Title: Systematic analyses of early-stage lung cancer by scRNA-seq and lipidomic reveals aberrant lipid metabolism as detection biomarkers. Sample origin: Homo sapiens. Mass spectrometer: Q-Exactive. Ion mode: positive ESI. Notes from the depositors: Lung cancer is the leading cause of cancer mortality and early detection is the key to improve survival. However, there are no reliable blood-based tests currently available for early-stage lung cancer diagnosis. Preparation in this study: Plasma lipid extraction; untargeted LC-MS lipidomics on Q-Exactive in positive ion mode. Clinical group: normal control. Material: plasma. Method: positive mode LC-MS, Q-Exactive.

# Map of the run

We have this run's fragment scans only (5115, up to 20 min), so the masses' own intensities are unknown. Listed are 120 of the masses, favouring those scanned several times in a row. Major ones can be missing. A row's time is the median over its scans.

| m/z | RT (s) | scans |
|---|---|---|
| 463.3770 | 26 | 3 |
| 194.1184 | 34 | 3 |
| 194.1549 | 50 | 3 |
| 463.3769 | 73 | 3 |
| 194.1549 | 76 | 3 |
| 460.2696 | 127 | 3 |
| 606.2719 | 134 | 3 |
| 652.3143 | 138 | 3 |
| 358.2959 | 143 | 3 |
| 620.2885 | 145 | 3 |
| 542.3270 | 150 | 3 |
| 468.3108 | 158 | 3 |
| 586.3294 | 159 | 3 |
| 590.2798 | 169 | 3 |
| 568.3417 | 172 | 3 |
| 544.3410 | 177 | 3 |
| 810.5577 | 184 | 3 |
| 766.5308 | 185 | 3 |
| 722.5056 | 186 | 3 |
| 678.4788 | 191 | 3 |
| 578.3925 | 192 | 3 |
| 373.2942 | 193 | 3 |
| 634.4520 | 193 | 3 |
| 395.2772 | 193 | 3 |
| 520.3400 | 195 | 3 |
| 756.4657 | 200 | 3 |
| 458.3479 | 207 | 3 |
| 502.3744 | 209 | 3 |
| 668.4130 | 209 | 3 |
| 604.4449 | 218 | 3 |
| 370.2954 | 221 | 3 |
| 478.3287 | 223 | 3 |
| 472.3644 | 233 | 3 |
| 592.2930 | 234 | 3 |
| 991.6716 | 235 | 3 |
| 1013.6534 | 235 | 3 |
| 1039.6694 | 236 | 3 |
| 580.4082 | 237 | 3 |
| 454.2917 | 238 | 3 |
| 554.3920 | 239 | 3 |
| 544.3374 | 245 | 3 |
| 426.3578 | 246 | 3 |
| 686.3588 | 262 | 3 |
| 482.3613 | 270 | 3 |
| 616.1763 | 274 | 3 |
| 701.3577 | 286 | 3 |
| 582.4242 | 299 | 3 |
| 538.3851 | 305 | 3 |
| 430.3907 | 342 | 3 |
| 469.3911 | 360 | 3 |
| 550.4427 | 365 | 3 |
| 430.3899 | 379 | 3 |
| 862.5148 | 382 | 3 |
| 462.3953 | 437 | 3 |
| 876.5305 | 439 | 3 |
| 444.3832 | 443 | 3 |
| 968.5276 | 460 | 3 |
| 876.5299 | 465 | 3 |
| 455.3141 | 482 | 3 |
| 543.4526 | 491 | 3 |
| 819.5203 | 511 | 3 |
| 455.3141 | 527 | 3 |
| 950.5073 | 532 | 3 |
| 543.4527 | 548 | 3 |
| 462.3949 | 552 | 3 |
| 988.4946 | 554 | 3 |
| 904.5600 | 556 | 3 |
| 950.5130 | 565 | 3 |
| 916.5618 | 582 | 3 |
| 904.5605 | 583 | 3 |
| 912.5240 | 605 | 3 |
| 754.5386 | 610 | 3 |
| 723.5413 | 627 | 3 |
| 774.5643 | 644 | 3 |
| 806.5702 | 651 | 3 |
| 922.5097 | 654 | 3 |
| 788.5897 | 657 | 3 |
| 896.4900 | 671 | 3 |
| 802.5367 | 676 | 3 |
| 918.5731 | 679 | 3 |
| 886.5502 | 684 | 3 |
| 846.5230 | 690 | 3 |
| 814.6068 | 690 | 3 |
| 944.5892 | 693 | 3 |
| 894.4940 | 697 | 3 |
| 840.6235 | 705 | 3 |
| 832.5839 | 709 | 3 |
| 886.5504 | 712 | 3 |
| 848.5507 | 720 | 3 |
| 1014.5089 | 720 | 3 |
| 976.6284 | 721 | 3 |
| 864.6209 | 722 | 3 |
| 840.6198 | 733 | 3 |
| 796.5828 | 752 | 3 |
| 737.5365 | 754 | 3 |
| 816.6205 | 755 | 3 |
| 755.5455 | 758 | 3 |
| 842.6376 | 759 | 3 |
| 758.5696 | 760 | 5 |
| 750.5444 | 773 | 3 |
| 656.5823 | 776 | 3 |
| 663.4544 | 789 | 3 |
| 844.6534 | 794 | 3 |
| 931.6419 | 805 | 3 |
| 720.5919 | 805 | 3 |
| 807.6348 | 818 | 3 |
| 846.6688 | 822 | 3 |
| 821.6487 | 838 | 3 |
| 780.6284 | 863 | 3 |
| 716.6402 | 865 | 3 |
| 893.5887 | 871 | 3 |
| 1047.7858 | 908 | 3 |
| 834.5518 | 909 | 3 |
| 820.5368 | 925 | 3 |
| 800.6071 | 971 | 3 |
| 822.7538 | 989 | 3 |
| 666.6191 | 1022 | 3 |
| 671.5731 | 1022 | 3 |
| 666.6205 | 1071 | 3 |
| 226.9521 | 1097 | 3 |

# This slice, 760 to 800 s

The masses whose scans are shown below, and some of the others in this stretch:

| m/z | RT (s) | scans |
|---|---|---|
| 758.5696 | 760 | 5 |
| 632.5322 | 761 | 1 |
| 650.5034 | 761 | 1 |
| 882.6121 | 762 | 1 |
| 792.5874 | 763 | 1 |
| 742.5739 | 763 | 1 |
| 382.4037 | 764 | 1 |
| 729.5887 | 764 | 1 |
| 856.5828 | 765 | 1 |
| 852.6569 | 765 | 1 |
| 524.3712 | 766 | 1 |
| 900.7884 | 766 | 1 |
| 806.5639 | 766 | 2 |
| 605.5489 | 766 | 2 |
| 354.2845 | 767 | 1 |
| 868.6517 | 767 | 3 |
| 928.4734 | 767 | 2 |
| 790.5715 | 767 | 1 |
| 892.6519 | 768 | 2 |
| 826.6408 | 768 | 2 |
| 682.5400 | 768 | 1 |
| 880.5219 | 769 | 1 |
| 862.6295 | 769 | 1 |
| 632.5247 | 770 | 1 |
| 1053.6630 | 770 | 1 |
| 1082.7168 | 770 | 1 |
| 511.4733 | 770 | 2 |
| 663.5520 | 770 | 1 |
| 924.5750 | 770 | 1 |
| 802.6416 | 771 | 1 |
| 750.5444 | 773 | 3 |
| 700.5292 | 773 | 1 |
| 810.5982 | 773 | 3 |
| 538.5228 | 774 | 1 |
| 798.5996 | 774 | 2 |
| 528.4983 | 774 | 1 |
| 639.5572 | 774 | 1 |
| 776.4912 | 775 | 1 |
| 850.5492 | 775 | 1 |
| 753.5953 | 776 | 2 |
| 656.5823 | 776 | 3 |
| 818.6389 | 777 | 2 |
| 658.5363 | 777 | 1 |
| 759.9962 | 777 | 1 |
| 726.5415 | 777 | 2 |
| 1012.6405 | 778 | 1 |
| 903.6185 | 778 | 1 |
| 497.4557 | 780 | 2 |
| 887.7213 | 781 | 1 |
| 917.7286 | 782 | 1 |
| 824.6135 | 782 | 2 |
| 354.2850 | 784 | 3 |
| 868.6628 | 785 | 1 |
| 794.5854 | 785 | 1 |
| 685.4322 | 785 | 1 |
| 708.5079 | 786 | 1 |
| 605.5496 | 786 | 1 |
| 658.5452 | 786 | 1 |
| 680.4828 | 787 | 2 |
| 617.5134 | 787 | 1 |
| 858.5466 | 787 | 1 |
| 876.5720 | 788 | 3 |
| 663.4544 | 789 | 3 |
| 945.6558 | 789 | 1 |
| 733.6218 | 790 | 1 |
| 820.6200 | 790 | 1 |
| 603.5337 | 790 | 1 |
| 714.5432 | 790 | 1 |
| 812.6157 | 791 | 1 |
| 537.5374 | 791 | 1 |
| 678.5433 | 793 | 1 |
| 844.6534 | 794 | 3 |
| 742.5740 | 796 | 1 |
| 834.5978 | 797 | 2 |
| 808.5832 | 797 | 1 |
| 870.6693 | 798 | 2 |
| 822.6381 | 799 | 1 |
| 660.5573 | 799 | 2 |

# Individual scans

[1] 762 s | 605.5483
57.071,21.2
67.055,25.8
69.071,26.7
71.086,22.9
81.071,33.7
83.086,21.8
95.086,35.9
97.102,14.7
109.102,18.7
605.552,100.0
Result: Likely formula C39H74O5 ([M+H-H2O]+, ion C39H73O4+).
Peak assignments: 57.071 C4H9+; 67.055 C5H7+; 69.071 C5H9+; 71.086 C5H11+; 81.071 C6H9+; 83.086 C6H11+; 95.086 C7H11+; 97.102 C7H13+; 109.102 C8H13+; 605.552 C39H73O4+ (precursor)

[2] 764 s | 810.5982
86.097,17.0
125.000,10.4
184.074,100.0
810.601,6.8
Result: [M+H]+ of PC 38:4, C46H84NO8P (rule-based lipid annotation). Sum composition; the individual chains are not resolved.
Peak assignments: 86.097 C5H12N+; 125.000 C2H6O4P+; 184.074 C5H15NO4P+; 810.601 C46H85NO8P+ (precursor)

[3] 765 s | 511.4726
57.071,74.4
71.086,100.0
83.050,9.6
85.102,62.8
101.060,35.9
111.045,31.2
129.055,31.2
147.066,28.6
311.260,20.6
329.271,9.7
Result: Composition C32H63O4+; not identified further.
Peak assignments: 57.071 C4H9+; 71.086 C5H11+; 83.050 C5H7O+; 85.102 C6H13+; 101.060 C5H9O2+; 111.045 C6H7O2+; 129.055 C6H9O3+; 147.066 C6H11O4+; 311.260 C19H35O3+; 329.271 C19H37O4+

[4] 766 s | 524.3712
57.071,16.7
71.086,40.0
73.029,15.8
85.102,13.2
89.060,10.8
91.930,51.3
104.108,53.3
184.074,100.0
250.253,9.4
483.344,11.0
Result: Fragments are those of a lysophosphatidylcholine. Mass fits LPC 18:0, C26H54NO7P, as [M+H]+. Branching and the place of the chain on the backbone are not determined.
Peak assignments: 57.071 C4H9+; 71.086 C5H11+; 73.029 C3H5O2+; 85.102 C6H13+; 104.108 C5H14NO+; 184.074 C5H15NO4P+; 250.253 C17H32N+; 483.344 C24H52O7P+ loss of C2H3N

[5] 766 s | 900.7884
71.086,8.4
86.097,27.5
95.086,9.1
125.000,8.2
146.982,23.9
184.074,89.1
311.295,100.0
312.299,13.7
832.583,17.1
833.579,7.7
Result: Small ions: 95.086 C7H11+, 86.097 C5H12N+, 71.086 C5H11+.

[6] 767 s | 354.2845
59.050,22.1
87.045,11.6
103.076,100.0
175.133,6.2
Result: Likely formula C17H36O6 ([M+NH4]+, ion C17H40NO6+). Class: Organooxygen compounds.
Peak assignments: 59.050 C3H7O+; 87.045 C4H7O2+; 103.076 C5H11O2+; 175.133 C9H19O3+
Possible structures for C17H36O6 [M+NH4]+ (probability): CCCCOCCOCCOCOCCOCCOCCCC, p=42%; not listed, p=58%

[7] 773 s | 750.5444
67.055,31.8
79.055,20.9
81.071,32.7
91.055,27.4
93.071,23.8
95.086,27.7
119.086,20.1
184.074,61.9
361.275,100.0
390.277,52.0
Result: Composition C43H77NO7P+; not identified further. Class: Glycerophospholipids.
Peak assignments: 67.055 C5H7+; 79.055 C6H7+; 81.071 C6H9+; 91.055 C7H7+; 93.071 C7H9+; 95.086 C7H11+; 119.086 C9H11+; 184.074 C5H15NO4P+; 361.275 C23H37O3+; 390.277 C20H41NO4P+

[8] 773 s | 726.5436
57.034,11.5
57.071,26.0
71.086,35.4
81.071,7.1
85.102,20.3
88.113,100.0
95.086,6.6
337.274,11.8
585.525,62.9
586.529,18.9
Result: [M+H]+ of PE O-36:4, C41H76NO7P.
Peak assignments: 57.034 C3H5O+; 57.071 C4H9+; 71.086 C5H11+; 81.071 C6H9+; 85.102 C6H13+; 88.113 C5H14N+; 95.086 C7H11+; 337.274 C21H37O3+; 585.525 C39H69O3+

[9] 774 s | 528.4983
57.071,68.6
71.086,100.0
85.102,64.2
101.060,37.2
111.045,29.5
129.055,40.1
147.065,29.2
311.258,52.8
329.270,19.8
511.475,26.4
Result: Likely formula C32H62O4 ([M+NH4]+, ion C32H66NO4+).
Peak assignments: 57.071 C4H9+; 71.086 C5H11+; 85.102 C6H13+; 101.060 C5H9O2+; 111.045 C6H7O2+; 129.055 C6H9O3+; 147.065 C6H11O4+; 329.270 C19H37O4+; 511.475 C32H63O4+ loss of NH3
Possible structures for C32H62O4 [M+NH4]+ (probability): bis(11-methyldodecyl) hexanedioate, CC(C)CCCCCCCCCCOC(=O)CCCCC(=O)OCCCCCCCCCCC(C)C, p=23%; ditridecyl hexanedioate, CCCCCCCCCCCCCOC(=O)CCCCC(=O)OCCCCCCCCCCCCC, p=6%; bis(3-butylnonyl) hexanedioate, CCCCCCC(CCCC)CCOC(=O)CCCCC(=O)OCCC(CCCC)CCCCCC, p=5%; not listed, p=66%

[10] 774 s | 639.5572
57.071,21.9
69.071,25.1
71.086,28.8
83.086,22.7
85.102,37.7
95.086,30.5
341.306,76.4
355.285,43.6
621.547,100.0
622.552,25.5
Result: Composition C39H75O6+; not identified further.
Peak assignments: 57.071 C4H9+; 69.071 C5H9+; 71.086 C5H11+; 83.086 C6H11+; 85.102 C6H13+; 95.086 C7H11+; 341.306 C21H41O3+; 355.285 C21H39O4+; 621.547 C39H73O5+ loss of H2O

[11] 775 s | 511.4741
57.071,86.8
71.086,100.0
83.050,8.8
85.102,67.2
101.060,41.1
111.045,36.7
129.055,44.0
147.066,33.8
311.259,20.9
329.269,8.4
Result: Composition C32H63O4+; not identified further. Class: Fatty Acyls.
Peak assignments: 57.071 C4H9+; 71.086 C5H11+; 83.050 C5H7O+; 85.102 C6H13+; 101.060 C5H9O2+; 111.045 C6H7O2+; 129.055 C6H9O3+; 147.066 C6H11O4+; 311.259 C19H35O3+; 329.269 C19H37O4+

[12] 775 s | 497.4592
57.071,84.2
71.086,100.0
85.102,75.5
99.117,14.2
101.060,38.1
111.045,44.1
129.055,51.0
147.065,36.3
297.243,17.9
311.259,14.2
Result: Composition C31H61O4+; not identified further. Class: Fatty Acyls.
Peak assignments: 57.071 C4H9+; 71.086 C5H11+; 85.102 C6H13+; 99.117 C7H15+; 101.060 C5H9O2+; 111.045 C6H7O2+; 129.055 C6H9O3+; 147.065 C6H11O4+; 297.243 C18H33O3+; 311.259 C19H35O3+

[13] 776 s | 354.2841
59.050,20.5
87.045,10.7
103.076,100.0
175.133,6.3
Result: Likely formula C17H36O6 ([M+NH4]+, ion C17H40NO6+). Class: Organooxygen compounds.
Peak assignments: 59.050 C3H7O+; 87.045 C4H7O2+; 103.076 C5H11O2+; 175.133 C9H19O3+
Possible structures for C17H36O6 [M+NH4]+ (probability): CCCCOCCOCCOCOCCOCCOCCCC, p=42%; not listed, p=58%

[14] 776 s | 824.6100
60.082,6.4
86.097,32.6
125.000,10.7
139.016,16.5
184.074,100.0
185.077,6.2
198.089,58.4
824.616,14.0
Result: Likely formula C47H86NO8P ([M+H]+, ion C47H87NO8P+). Class: Glycerophospholipids.
Peak assignments: 60.082 C3H10N+; 86.097 C5H12N+; 125.000 C2H6O4P+; 139.016 C3H8O4P+; 184.074 C5H15NO4P+; 198.089 C6H17NO4P+; 824.616 C47H87NO8P+ (precursor)

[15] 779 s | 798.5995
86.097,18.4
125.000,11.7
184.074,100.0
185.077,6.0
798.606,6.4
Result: Composition C45H85NO8P+; not identified further. Class: Glycerophospholipids.
Peak assignments: 86.097 C5H12N+; 125.000 C2H6O4P+; 184.074 C5H15NO4P+; 798.606 C45H85NO8P+ (precursor)

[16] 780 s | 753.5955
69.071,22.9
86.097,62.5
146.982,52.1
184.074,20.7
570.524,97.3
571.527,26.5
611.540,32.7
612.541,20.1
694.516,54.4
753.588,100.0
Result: [M+Na]+ of SM 36:1;O2, C41H83N2O6P.
Peak assignments: 69.071 C5H9+; 86.097 C5H12N+; 694.516 C38H74NNaO6P+ loss of C3H9N; 753.588 C41H83N2NaO6P+ (precursor)

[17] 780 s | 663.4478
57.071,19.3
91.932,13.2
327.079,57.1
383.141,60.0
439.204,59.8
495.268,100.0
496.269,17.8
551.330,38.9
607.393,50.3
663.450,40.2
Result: [M+H]+ of Tris(2,4-di-tert-butylphenyl)phosphate (C42H63O4P); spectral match. O=P(Oc1ccc(C(C)(C)C)cc1C(C)(C)C)(Oc1ccc(C(C)(C)C)cc1C(C)(C)C)Oc1ccc(C(C)(C)C)cc1C(C)(C)C.
Peak assignments: 327.079 C18H16O4P+; 383.141 C22H24O4P+; 439.204 C26H32O4P+; 495.268 C30H40O4P+; 551.330 C34H48O4P+; 607.393 C38H56O4P+ loss of C4H8; 663.450 C42H64O4P+ (precursor)

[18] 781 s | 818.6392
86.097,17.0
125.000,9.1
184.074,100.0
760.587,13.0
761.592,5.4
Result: Composition C47H90NNaO6P+; not identified further. This ion alone may not settle the call.
Peak assignments: 86.097 C5H12N+

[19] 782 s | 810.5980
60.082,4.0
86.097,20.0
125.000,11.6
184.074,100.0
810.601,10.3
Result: Level 3: PC 38:4 | C46H84NO8P | [M+H]+. Only the total of carbons and double bonds is known.
Peak assignments: 60.082 C3H10N+; 86.097 C5H12N+; 125.000 C2H6O4P+; 184.074 C5H15NO4P+; 810.601 C46H85NO8P+ (precursor)

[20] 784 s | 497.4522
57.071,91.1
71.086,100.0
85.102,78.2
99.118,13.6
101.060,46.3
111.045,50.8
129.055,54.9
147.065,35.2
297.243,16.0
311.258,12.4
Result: Composition C31H61O4+; not identified further. Class: Fatty Acyls.
Peak assignments: 57.071 C4H9+; 71.086 C5H11+; 85.102 C6H13+; 99.118 C7H15+; 101.060 C5H9O2+; 111.045 C6H7O2+; 129.055 C6H9O3+; 147.065 C6H11O4+; 297.243 C18H33O3+; 311.258 C19H35O3+

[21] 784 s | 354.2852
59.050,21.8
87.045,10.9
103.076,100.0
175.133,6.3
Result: Likely formula C17H36O6 ([M+NH4]+, ion C17H40NO6+).
Peak assignments: 59.050 C3H7O+; 87.045 C4H7O2+; 103.076 C5H11O2+; 175.133 C9H19O3+
Possible structures for C17H36O6 [M+NH4]+ (probability): CCCCOCCOCCOCOCCOCCOCCCC, p=42%; not listed, p=58%

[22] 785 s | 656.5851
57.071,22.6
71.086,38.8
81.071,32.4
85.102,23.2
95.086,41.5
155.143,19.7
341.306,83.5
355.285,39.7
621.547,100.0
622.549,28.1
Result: Composition C39H78NO6+; not identified further.
Peak assignments: 57.071 C4H9+; 71.086 C5H11+; 81.071 C6H9+; 85.102 C6H13+; 95.086 C7H11+; 155.143 C10H19O+; 341.306 C21H41O3+; 355.285 C21H39O4+; 621.547 C39H73O5+ loss of H2O + NH3

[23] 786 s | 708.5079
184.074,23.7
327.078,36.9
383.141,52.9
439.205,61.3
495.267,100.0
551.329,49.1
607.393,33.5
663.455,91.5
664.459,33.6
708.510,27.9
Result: Precursor loses C2H7N to 663.455.

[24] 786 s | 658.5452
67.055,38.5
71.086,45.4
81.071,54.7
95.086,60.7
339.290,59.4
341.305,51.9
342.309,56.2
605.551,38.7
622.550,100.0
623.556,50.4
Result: Composition C41H72NO5+; not identified further. This scan alone may not settle the call.
Peak assignments: 67.055 C5H7+; 71.086 C5H11+; 81.071 C6H9+; 95.086 C7H11+; 339.290 C21H39O3+; 341.305 C21H41O3+

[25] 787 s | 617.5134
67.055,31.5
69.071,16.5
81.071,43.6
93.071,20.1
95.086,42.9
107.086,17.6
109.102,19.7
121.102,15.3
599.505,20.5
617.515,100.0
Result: Ion formula probably C39H69O5+.
Peak assignments: 67.055 C5H7+; 69.071 C5H9+; 81.071 C6H9+; 93.071 C7H9+; 95.086 C7H11+; 107.086 C8H11+; 109.102 C8H13+; 121.102 C9H13+; 599.505 C39H67O4+ loss of H2O; 617.515 C39H69O5+ (precursor)

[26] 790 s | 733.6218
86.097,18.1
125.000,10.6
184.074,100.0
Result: SM 36:0;O2, C41H85N2O6P, [M+H]+; sphingomyelin by its class-specific fragments.
Peak assignments: 86.097 C5H12N+; 184.074 C5H15NO4P+

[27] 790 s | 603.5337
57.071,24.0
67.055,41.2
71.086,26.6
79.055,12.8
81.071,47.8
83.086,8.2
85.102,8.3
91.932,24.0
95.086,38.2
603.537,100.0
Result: Ion formula probably C39H71O4+.
Peak assignments: 57.071 C4H9+; 67.055 C5H7+; 71.086 C5H11+; 79.055 C6H7+; 81.071 C6H9+; 83.086 C6H11+; 85.102 C6H13+; 95.086 C7H11+; 603.537 C39H71O4+ (precursor)

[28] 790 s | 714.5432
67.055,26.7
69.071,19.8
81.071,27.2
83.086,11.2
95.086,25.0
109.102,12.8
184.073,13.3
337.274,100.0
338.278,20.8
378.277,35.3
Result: Composition C40H77NO7P+; not identified further. Class: Glycerophospholipids.
Peak assignments: 67.055 C5H7+; 69.071 C5H9+; 81.071 C6H9+; 83.086 C6H11+; 95.086 C7H11+; 109.102 C8H13+; 184.073 C5H15NO4P+; 337.274 C21H37O3+; 378.277 C19H41NO4P+

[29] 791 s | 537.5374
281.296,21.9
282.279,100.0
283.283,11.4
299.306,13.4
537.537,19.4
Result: [M+H]+ of C34H68N2O2; a weak lead is N-[2-(hexadecanoylamino)ethyl]hexadecanamide, CCCCCCCCCCCCCCCC(=O)NCCNC(=O)CCCCCCCCCCCCCCC or something close to it. Class: Fatty Acyls.
Peak assignments: 281.296 C18H37N2+; 282.279 C18H36NO+; 299.306 C18H39N2O+; 537.537 C34H69N2O2+ (precursor)

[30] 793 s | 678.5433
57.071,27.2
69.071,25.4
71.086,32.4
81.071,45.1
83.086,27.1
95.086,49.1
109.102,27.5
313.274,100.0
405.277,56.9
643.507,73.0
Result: Precursor loses H2O + NH3 to 643.507. Small ions: 109.102 C8H13+, 95.086 C7H11+, 83.086 C6H11+, 81.071 C6H9+, 71.086 C5H11+, 69.071 C5H9+, 57.071 C4H9+.

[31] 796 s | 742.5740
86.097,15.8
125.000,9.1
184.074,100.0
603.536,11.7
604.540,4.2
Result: Composition C40H82NNaO7P+; not identified further. This ion alone may not settle the call.
Peak assignments: 86.097 C5H12N+

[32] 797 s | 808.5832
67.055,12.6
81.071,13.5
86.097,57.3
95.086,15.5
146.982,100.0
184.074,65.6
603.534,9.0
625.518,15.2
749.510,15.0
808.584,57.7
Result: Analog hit: PC 34:1 | [M+Na]+ | delta +26.0157 | +C2H2. (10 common, 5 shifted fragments) Likely C44H84NO8P, observed as [M+Na]+. The scaffold is a hypothesis.
Peak assignments: 81.071 C6H9+; 86.097 C5H12N+; 95.086 C7H11+; 146.982 C2H5NaO4P+; 749.510 C41H75NaO8P+ loss of C3H9N; 808.584 C44H84NNaO8P+ (precursor)

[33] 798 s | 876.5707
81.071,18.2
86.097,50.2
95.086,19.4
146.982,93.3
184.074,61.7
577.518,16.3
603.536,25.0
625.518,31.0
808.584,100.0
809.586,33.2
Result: Small ions: 95.086 C7H11+, 86.097 C5H12N+, 81.071 C6H9+.

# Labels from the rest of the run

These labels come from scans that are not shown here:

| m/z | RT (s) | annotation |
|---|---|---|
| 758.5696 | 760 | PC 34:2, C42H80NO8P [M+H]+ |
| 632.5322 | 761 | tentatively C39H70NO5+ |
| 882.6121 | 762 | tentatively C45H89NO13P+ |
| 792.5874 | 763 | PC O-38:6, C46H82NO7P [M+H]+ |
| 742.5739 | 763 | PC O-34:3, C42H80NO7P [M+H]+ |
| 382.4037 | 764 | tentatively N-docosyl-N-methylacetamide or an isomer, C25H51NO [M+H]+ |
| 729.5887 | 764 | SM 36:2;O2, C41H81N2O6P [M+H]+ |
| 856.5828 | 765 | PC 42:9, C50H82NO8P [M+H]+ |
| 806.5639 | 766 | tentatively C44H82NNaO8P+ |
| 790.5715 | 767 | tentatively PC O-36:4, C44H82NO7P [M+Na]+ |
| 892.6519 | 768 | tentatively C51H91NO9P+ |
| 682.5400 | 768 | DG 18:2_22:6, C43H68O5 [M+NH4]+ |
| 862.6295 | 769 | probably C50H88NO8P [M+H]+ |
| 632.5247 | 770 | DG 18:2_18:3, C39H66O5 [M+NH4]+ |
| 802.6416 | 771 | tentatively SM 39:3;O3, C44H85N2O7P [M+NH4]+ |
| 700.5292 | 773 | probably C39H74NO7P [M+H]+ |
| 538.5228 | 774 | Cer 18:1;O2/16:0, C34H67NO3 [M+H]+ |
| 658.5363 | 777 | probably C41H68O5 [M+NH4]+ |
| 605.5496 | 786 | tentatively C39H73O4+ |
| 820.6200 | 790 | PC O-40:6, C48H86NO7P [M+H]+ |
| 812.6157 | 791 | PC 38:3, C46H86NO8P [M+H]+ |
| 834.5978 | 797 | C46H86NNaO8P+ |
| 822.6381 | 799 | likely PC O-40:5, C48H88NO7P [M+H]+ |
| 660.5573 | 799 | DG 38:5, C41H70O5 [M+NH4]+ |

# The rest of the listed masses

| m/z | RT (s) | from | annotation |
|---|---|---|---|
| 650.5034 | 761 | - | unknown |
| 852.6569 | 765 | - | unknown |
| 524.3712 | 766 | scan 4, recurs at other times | LPC 18:0, C26H54NO7P [M+H]+ (perhaps background, or a peak's tail) |
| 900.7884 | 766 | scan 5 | unknown |
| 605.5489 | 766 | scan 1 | probably C39H74O5 [M+H-H2O]+ |
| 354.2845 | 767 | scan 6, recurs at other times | probably C17H36O6 [M+NH4]+ (perhaps background, or a peak's tail) |
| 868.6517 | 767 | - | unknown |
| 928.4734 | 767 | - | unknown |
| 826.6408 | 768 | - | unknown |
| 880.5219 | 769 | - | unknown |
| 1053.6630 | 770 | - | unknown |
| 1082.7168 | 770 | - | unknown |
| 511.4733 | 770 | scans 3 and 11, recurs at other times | C32H63O4+ (perhaps background, or a peak's tail) |
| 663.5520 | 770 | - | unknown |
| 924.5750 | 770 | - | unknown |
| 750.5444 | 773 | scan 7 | C43H77NO7P+ |
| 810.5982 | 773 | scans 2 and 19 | PC 38:4, C46H84NO8P [M+H]+ |
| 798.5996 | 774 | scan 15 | C45H85NO8P+ |
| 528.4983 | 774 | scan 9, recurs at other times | probably C32H62O4 [M+NH4]+ (perhaps background, or a peak's tail) |
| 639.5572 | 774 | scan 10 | C39H75O6+ |
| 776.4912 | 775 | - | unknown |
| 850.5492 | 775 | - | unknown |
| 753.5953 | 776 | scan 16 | SM 36:1;O2, C41H83N2O6P [M+Na]+ |
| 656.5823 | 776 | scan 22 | C39H78NO6+ |
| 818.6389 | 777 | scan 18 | probably C47H90NNaO6P+ |
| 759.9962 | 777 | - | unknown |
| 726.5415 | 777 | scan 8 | PE O-36:4, C41H76NO7P [M+H]+ |
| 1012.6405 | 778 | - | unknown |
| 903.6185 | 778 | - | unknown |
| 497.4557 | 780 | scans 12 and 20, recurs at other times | C31H61O4+ (perhaps background, or a peak's tail) |
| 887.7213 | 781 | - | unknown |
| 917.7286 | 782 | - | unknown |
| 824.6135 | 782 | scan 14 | probably C47H86NO8P [M+H]+ |
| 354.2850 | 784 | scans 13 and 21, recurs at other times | probably C17H36O6 [M+NH4]+ (perhaps background, or a peak's tail) |
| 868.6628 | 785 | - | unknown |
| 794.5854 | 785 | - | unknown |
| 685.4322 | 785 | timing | probably [M+Na]+ of the molecule that gives 663.4544 (putatively Tris(2,4-di-tert-butylphenyl)phosphate), usually a lab contaminant |
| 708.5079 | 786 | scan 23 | unknown |
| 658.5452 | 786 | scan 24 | probably C41H72NO5+ |
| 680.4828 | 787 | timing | probably [M+NH4]+ of the molecule that gives 663.4544 (putatively Tris(2,4-di-tert-butylphenyl)phosphate), usually a lab contaminant |
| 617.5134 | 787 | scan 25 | tentatively C39H69O5+ |
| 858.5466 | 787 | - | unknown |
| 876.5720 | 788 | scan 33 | unknown |
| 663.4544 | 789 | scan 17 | putatively Tris(2,4-di-tert-butylphenyl)phosphate, C42H63O4P [M+H]+, usually a lab contaminant |
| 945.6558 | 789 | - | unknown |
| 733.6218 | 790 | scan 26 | SM 36:0;O2, C41H85N2O6P [M+H]+ |
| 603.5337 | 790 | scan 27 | tentatively C39H71O4+ |
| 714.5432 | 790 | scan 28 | C40H77NO7P+ |
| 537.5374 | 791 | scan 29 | tentatively N-[2-(hexadecanoylamino)ethyl]hexadecanamide or an isomer, C34H68N2O2 [M+H]+, usually a lab contaminant |
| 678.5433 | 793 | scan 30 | unknown |
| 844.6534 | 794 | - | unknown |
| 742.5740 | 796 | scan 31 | probably C40H82NNaO7P+ |
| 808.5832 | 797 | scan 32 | probably C44H84NO8P [M+Na]+ |
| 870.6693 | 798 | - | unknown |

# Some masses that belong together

- At 789 s, 3 masses probably come from one molecule, putatively Tris(2,4-di-tert-butylphenyl)phosphate (C42H63O4P), usually a lab contaminant: 663.4544 [M+H]+, 685.4322 [M+Na]+ and 680.4828 [M+NH4]+.